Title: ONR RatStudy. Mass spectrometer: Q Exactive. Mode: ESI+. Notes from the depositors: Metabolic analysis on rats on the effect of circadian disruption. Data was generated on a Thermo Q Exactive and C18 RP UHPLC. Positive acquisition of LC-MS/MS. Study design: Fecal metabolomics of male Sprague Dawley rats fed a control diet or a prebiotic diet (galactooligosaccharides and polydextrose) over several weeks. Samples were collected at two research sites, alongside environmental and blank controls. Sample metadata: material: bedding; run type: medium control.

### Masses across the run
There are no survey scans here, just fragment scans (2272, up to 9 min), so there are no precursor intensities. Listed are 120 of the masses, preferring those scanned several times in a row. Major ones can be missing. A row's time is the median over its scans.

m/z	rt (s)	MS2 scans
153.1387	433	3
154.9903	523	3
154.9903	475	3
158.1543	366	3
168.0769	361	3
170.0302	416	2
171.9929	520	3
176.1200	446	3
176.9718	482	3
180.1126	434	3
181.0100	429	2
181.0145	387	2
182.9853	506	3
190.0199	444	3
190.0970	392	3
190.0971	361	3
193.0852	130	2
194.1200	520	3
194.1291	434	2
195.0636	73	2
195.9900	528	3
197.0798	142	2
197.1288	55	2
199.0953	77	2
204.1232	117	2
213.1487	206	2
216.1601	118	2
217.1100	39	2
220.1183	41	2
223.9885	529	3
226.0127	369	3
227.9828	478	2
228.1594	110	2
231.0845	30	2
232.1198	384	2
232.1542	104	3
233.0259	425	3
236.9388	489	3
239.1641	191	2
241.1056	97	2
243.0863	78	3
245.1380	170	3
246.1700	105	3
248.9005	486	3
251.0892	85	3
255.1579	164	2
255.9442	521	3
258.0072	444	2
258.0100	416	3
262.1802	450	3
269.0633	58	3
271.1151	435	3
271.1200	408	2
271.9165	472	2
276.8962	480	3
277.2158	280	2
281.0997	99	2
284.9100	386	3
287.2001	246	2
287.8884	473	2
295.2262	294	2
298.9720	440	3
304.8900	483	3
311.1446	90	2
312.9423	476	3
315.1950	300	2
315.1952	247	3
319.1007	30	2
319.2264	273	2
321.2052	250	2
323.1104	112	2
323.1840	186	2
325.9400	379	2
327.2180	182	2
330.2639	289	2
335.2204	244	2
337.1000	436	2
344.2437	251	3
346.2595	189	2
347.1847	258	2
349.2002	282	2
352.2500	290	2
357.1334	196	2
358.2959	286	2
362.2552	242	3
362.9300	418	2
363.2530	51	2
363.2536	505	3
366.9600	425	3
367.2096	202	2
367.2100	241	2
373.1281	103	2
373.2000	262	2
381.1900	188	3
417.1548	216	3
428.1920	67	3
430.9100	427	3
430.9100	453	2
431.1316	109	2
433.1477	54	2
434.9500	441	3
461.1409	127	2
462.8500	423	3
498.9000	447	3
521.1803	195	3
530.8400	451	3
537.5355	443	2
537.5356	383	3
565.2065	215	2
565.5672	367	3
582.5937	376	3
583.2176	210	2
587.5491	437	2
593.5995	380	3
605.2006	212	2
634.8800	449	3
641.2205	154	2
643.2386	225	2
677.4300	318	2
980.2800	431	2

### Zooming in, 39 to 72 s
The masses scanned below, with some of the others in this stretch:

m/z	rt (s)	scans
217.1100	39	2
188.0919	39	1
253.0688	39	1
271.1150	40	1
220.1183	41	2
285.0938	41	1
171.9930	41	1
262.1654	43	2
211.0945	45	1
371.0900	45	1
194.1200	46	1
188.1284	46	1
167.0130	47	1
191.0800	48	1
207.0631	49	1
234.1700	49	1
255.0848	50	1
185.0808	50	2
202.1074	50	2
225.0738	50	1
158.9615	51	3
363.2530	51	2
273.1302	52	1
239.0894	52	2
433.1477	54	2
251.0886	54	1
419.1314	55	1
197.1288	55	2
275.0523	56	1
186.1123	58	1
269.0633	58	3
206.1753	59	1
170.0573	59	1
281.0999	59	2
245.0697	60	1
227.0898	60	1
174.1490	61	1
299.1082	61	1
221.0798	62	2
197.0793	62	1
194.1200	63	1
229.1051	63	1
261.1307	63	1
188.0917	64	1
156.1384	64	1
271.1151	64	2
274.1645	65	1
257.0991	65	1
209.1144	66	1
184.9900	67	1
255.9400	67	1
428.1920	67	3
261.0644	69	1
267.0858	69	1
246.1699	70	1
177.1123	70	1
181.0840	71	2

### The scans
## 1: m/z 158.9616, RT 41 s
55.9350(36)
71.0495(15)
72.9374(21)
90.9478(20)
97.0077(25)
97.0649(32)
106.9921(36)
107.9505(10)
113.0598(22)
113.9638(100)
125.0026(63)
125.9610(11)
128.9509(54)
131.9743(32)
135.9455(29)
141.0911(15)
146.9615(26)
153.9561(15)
Likely salt cluster ion.

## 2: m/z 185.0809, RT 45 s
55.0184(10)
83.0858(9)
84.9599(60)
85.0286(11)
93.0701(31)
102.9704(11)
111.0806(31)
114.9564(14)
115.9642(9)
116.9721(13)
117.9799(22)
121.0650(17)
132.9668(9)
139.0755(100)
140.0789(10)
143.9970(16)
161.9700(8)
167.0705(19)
C9H13O4+; most likely C9H12O4 as [M+H]+. No structure assigned.
Peak formulas, by exact mass: 167.0705 C9H11O3+ (loss of H2O); 139.0755 C8H11O2+ (loss of CH2O2); 121.0650 C8H9O+ (loss of CH2O2 + H2O); 111.0806 C7H11O+ (loss of C2H2O3); 93.0701 C7H9+ (loss of C2H4O4); 85.0286 C4H5O2+; 83.0858 C6H11+; 55.0184 C3H3O+

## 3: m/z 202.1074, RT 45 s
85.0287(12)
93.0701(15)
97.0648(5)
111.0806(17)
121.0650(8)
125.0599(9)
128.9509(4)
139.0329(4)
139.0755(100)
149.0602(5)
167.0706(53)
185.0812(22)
Comes out with scan 2, and the two masses fit one molecule, C9H12O4, as [M+H]+ there and [M+NH4]+ here. The ion is then C9H16NO4+.
Peak formulas, by exact mass: 185.0812 C9H13O4+ (loss of NH3); 167.0706 C9H11O3+ (loss of H2O + NH3); 149.0602 C9H9O2+ (loss of 2 H2O + NH3); 139.0755 C8H11O2+ (loss of CH5NO2); 125.0599 C7H9O2+ (loss of C2H7NO2); 121.0650 C8H9O+; 111.0806 C7H11O+ (loss of C2H5NO3); 97.0648 C6H9O+; 93.0701 C7H9+; 85.0287 C4H5O2+

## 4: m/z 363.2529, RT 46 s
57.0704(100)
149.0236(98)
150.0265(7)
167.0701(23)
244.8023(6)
[M+H]+ of C22H34O4; a weak lead is Diheptyl phthalate, CCCCCCCOC(=O)c1ccccc1C(=O)OCCCCCCC or something close to it. Class: Benzene and substituted derivatives.
Peak formulas, by exact mass: 167.0701 C9H11O3+; 149.0236 C8H5O3+; 57.0704 C4H9+

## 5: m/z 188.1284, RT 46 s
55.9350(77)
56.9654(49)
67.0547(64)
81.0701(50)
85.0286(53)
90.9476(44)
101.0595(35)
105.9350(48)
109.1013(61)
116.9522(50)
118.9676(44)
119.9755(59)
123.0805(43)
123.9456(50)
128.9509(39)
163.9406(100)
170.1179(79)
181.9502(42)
C9H18NO3+; most likely C9H17NO3 as [M+H]+. No structure assigned.
Peak formulas, by exact mass: 170.1179 C9H16NO2+ (loss of H2O); 123.0805 C8H11O+; 109.1013 C8H13+ (loss of CH5NO3); 101.0595 C5H9O2+ (loss of C4H9NO); 85.0286 C4H5O2+; 81.0701 C6H9+; 67.0547 C5H7+

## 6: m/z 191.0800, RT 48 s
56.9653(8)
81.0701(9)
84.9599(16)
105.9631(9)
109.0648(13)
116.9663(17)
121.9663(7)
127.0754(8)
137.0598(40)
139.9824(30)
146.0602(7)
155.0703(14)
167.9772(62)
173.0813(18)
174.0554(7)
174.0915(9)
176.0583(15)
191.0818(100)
C10H11N2O2+; most likely C10H10N2O2 as [M+H]+. No structure assigned.

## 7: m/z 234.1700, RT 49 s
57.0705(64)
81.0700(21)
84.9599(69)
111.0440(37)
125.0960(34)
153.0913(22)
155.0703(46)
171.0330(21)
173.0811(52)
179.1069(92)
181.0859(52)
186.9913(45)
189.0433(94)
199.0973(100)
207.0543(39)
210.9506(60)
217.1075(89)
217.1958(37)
Tentative composition C11H24NO4+. Some main peaks are unassigned, so the spectrum may be mixed.

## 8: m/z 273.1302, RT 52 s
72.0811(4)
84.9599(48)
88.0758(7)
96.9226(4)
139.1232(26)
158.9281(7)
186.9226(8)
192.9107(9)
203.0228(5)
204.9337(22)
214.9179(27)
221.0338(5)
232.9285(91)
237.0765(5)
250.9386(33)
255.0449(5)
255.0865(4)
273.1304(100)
Likely inorganic or metal-containing ion.

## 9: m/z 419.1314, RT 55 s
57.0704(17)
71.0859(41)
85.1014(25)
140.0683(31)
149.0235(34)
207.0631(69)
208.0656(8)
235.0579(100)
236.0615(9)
By mass alone: 85.1014 C6H13+, 71.0859 C5H11+, 57.0704 C4H9+.

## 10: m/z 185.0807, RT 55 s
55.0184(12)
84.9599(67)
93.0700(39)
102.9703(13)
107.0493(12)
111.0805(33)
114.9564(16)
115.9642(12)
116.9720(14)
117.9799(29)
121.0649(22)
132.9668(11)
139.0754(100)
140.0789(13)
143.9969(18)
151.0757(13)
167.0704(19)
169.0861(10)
C9H13O4+; most likely C9H12O4 as [M+H]+. No structure assigned.
Peak formulas, by exact mass: 167.0704 C9H11O3+ (loss of H2O); 139.0754 C8H11O2+ (loss of CH2O2); 121.0649 C8H9O+ (loss of CH2O2 + H2O); 111.0805 C7H11O+ (loss of C2H2O3); 107.0493 C7H7O+ (loss of C2H6O3); 93.0700 C7H9+ (loss of C2H4O4); 55.0184 C3H3O+

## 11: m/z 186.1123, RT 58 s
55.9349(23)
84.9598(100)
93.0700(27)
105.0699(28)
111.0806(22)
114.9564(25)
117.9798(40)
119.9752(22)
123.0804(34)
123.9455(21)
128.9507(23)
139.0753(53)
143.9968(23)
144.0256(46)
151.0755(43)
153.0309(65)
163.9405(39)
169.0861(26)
The ion is C9H16NO3+. Some main peaks are unassigned, so the spectrum may be mixed.

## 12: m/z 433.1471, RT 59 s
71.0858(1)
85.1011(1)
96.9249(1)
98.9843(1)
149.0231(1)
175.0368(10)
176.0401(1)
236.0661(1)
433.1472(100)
C20H26NaO9+; most likely C20H26O9 as [M+Na]+. No structure assigned. This ion alone may not settle the call.
Peak formulas, by exact mass: 433.1472 C20H26NaO9+ (precursor); 175.0368 C8H8NaO3+; 149.0231 C8H5O3+; 85.1011 C6H13+; 71.0858 C5H11+

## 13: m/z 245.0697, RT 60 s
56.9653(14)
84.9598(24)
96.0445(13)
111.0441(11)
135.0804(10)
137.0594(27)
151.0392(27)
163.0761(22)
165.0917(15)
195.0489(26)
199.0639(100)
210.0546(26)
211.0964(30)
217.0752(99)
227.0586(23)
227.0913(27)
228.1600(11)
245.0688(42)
Losses from the precursor: H2O to 227.0586, CO to 217.0752, CH2O2 to 199.0639. Candidate ion formulas, none certain: C10H14ClN2O3+, score 0.11.

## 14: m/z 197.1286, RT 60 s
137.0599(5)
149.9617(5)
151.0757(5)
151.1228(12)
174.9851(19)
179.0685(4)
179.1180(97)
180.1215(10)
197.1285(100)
C10H17N2O2+; most likely C10H16N2O2 as [M+H]+. No structure assigned.
Chance of each structure for C10H16N2O2 [M+H]+: 7-(1H-imidazol-5-yl)heptanoic acid, O=C(O)CCCCCCc1cnc[nH]1 0.34; 7-(1H-imidazol-2-yl)heptanoic acid, O=C(O)CCCCCCc1ncc[nH]1 0.04; not listed 0.62
Peak formulas, by exact mass: 197.1285 C10H17N2O2+ (precursor); 179.1180 C10H15N2O+ (loss of H2O); 151.1228 C9H15N2+ (loss of CH2O2); 151.0757 C9H11O2+ (loss of CH6N2); 137.0599 C8H9O2+ (loss of C2H8N2)

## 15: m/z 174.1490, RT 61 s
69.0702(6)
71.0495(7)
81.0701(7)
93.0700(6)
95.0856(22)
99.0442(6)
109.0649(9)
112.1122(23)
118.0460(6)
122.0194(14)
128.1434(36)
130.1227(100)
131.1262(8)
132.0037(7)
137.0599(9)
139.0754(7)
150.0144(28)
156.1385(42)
C9H20NO2+; most likely C9H19NO2 as [M+H]+. No structure assigned.
Peak formulas, by exact mass: 156.1385 C9H18NO+ (loss of H2O); 130.1227 C7H16NO+ (loss of C2H4O); 128.1434 C8H18N+ (loss of CH2O2); 112.1122 C7H14N+ (loss of C2H6O2); 95.0856 C7H11+; 93.0700 C7H9+; 81.0701 C6H9+; 71.0495 C4H7O+; 69.0702 C5H9+

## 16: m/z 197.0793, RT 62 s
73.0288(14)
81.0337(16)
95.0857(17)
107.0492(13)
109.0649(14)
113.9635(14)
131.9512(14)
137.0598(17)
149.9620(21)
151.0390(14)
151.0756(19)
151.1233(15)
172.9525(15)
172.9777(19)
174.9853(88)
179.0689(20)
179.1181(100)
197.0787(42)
Tentative composition C10H13O4+. This scan alone may not settle the call.

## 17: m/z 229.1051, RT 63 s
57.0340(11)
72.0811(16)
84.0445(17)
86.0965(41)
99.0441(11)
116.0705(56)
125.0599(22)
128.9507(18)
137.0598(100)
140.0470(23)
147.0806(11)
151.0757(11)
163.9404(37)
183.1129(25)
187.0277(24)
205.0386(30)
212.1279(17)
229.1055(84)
By mass alone: 86.0965 C5H12N+, 84.0445 C4H6NO+, 72.0811 C4H10N+, 57.0340 C3H5O+. Commonly read as 86.0965 (leucine or isoleucine immonium), 84.0445 (glutamate or glutamine fragment), though other structures fit.

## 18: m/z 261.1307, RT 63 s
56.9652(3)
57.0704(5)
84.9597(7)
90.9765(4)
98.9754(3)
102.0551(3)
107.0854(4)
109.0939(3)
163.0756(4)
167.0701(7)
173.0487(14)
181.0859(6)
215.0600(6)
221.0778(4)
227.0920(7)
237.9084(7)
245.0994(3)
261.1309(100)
The ion is C10H22NaO6+. This ion alone may not settle the call.

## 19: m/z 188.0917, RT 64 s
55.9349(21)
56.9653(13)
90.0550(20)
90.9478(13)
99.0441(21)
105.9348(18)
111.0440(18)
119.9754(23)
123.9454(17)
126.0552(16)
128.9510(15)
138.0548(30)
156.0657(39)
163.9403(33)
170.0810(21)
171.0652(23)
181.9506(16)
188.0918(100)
C8H14NO4+; most likely C8H13NO4 as [M+H]+. No structure assigned.

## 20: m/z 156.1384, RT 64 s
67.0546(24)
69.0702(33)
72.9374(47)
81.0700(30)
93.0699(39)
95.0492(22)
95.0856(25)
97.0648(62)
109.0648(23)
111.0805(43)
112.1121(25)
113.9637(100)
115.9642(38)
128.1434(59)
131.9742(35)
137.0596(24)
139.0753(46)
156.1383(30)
Appears at about the same time as scan 15, and the two masses fit one molecule, C9H19NO2, as [M+H]+ there and [M+H-H2O]+ here. That would make the ion C9H18NO+.

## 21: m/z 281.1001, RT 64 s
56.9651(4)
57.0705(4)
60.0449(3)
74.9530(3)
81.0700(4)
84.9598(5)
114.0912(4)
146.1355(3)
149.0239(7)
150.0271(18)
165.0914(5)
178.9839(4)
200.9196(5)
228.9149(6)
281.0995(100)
Tentative composition C10H13N6O4+. This scan alone may not settle the call.

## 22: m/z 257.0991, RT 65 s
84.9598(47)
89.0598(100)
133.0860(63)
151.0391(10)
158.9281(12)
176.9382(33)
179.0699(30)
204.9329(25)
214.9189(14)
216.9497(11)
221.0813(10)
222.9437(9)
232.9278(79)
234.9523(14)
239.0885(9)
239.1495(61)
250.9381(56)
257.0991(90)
By mass alone: 89.0598 C4H9O2+. Commonly read as 89.0598 (polyethylene glycol unit), though other structures fit.

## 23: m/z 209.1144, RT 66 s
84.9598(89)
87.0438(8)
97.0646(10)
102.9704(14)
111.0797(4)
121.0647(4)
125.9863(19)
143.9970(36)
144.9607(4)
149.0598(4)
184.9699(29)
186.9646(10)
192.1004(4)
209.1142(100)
Tentative composition C10H18NaO3+. The call may need more than this one scan. Some main peaks are unassigned, so the spectrum may be mixed.

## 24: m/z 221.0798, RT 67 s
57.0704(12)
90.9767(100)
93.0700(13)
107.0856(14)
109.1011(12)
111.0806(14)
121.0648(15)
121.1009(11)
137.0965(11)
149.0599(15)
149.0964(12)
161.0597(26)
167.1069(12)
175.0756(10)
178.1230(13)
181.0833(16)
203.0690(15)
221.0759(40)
Tentative composition C12H13O4+.

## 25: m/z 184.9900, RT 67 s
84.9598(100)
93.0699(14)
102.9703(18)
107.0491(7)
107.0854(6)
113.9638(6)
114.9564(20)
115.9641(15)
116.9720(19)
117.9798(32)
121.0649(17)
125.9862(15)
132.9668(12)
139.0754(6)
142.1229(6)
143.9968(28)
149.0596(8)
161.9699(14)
Likely inorganic or metal-containing ion.

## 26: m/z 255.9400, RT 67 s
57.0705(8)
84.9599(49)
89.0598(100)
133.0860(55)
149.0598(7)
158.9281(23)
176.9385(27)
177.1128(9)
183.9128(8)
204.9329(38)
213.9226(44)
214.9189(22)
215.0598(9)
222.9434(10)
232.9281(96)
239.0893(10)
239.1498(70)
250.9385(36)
Likely inorganic or metal-containing ion. This scan alone may not settle the call.

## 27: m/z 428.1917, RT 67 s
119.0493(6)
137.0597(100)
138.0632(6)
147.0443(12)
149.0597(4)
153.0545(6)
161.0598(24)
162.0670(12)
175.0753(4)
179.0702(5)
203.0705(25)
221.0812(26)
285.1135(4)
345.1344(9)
C20H30NO9+; most likely C20H26O9 as [M+NH4]+. No structure assigned.
Chance of each structure for C20H26O9 [M+NH4]+: COc1cc(C(O)C(CO)Oc2ccc(C(O)C(O)CO)cc2OC)ccc1O 0.49; not listed 0.51
Peak formulas, by exact mass: 345.1344 C19H21O6+; 285.1135 C17H17O4+; 221.0812 C12H13O4+; 203.0705 C12H11O3+; 179.0702 C10H11O3+; 175.0753 C11H11O2+; 162.0670 C10H10O2+•; 161.0598 C10H9O2+; 153.0545 C8H9O3+; 149.0597 C9H9O2+; 147.0443 C9H7O2+; 137.0597 C8H9O2+; 119.0493 C8H7O+

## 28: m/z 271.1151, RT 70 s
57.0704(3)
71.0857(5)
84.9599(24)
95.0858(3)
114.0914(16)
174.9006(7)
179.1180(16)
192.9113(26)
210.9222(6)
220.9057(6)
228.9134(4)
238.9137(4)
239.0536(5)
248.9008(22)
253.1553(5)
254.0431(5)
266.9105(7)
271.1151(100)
Likely inorganic or metal-containing ion.

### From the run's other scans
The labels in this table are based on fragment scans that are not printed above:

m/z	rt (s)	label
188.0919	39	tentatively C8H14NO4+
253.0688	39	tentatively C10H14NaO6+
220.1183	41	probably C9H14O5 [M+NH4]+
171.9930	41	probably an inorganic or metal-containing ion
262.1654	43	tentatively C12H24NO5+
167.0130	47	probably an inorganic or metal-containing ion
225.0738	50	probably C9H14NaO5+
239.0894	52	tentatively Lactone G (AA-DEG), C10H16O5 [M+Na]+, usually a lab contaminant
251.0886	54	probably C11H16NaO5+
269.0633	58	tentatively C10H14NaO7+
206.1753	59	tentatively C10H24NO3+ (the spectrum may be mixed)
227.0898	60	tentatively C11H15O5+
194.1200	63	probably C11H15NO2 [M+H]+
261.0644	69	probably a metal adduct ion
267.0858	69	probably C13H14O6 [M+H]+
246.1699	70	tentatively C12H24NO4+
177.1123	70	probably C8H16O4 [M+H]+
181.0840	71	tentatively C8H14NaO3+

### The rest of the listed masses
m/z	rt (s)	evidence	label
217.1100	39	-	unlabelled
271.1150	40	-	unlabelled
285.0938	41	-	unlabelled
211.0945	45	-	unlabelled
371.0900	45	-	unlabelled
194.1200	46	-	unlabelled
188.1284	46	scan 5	probably C9H17NO3 [M+H]+
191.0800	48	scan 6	probably C10H10N2O2 [M+H]+
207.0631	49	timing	probably [M+Na]+ of the molecule that gives 185.0808 (C9H12O4)
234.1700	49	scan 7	tentatively C11H24NO4+ (the spectrum may be mixed)
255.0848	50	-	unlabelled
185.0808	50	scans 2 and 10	probably C9H12O4 [M+H]+
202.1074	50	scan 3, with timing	probably [M+NH4]+ of the molecule that gives 185.0808 (C9H12O4)
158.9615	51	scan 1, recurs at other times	probably a salt cluster ion (perhaps background, or a peak's tail)
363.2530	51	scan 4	tentatively Diheptyl phthalate or an isomer, C22H34O4 [M+H]+, usually a lab contaminant
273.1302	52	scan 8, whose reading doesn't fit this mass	unlabelled
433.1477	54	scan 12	probably C20H26O9 [M+Na]+
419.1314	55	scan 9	unlabelled
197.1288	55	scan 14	probably C10H16N2O2 [M+H]+
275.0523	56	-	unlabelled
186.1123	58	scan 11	probably C9H16NO3+ (the spectrum may be mixed)
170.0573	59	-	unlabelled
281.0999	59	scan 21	tentatively C10H13N6O4+
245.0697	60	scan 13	unlabelled
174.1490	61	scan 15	probably C9H19NO2 [M+H]+
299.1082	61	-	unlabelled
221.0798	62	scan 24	tentatively C12H13O4+
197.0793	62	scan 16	tentatively C10H13O4+
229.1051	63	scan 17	unlabelled
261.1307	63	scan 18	probably C10H22NaO6+
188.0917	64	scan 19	probably C8H13NO4 [M+H]+
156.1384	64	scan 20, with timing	probably [M+H-H2O]+ of the molecule that gives 174.1490 (C9H19NO2)
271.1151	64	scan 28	probably an inorganic or metal-containing ion
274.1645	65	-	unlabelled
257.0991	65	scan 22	unlabelled
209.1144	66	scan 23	tentatively C10H18NaO3+ (the spectrum may be mixed)
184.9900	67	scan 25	probably an inorganic or metal-containing ion
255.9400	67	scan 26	probably an inorganic or metal-containing ion
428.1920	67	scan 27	probably C20H26O9 [M+NH4]+

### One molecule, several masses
- At 50 s, 3 masses probably come from one molecule, C9H12O4: 185.0808 [M+H]+, 207.0631 [M+Na]+ and 202.1074 [M+NH4]+.
- At 61 s, 2 masses probably come from one molecule, C9H19NO2: 174.1490 [M+H]+ and 156.1384 [M+H-H2O]+.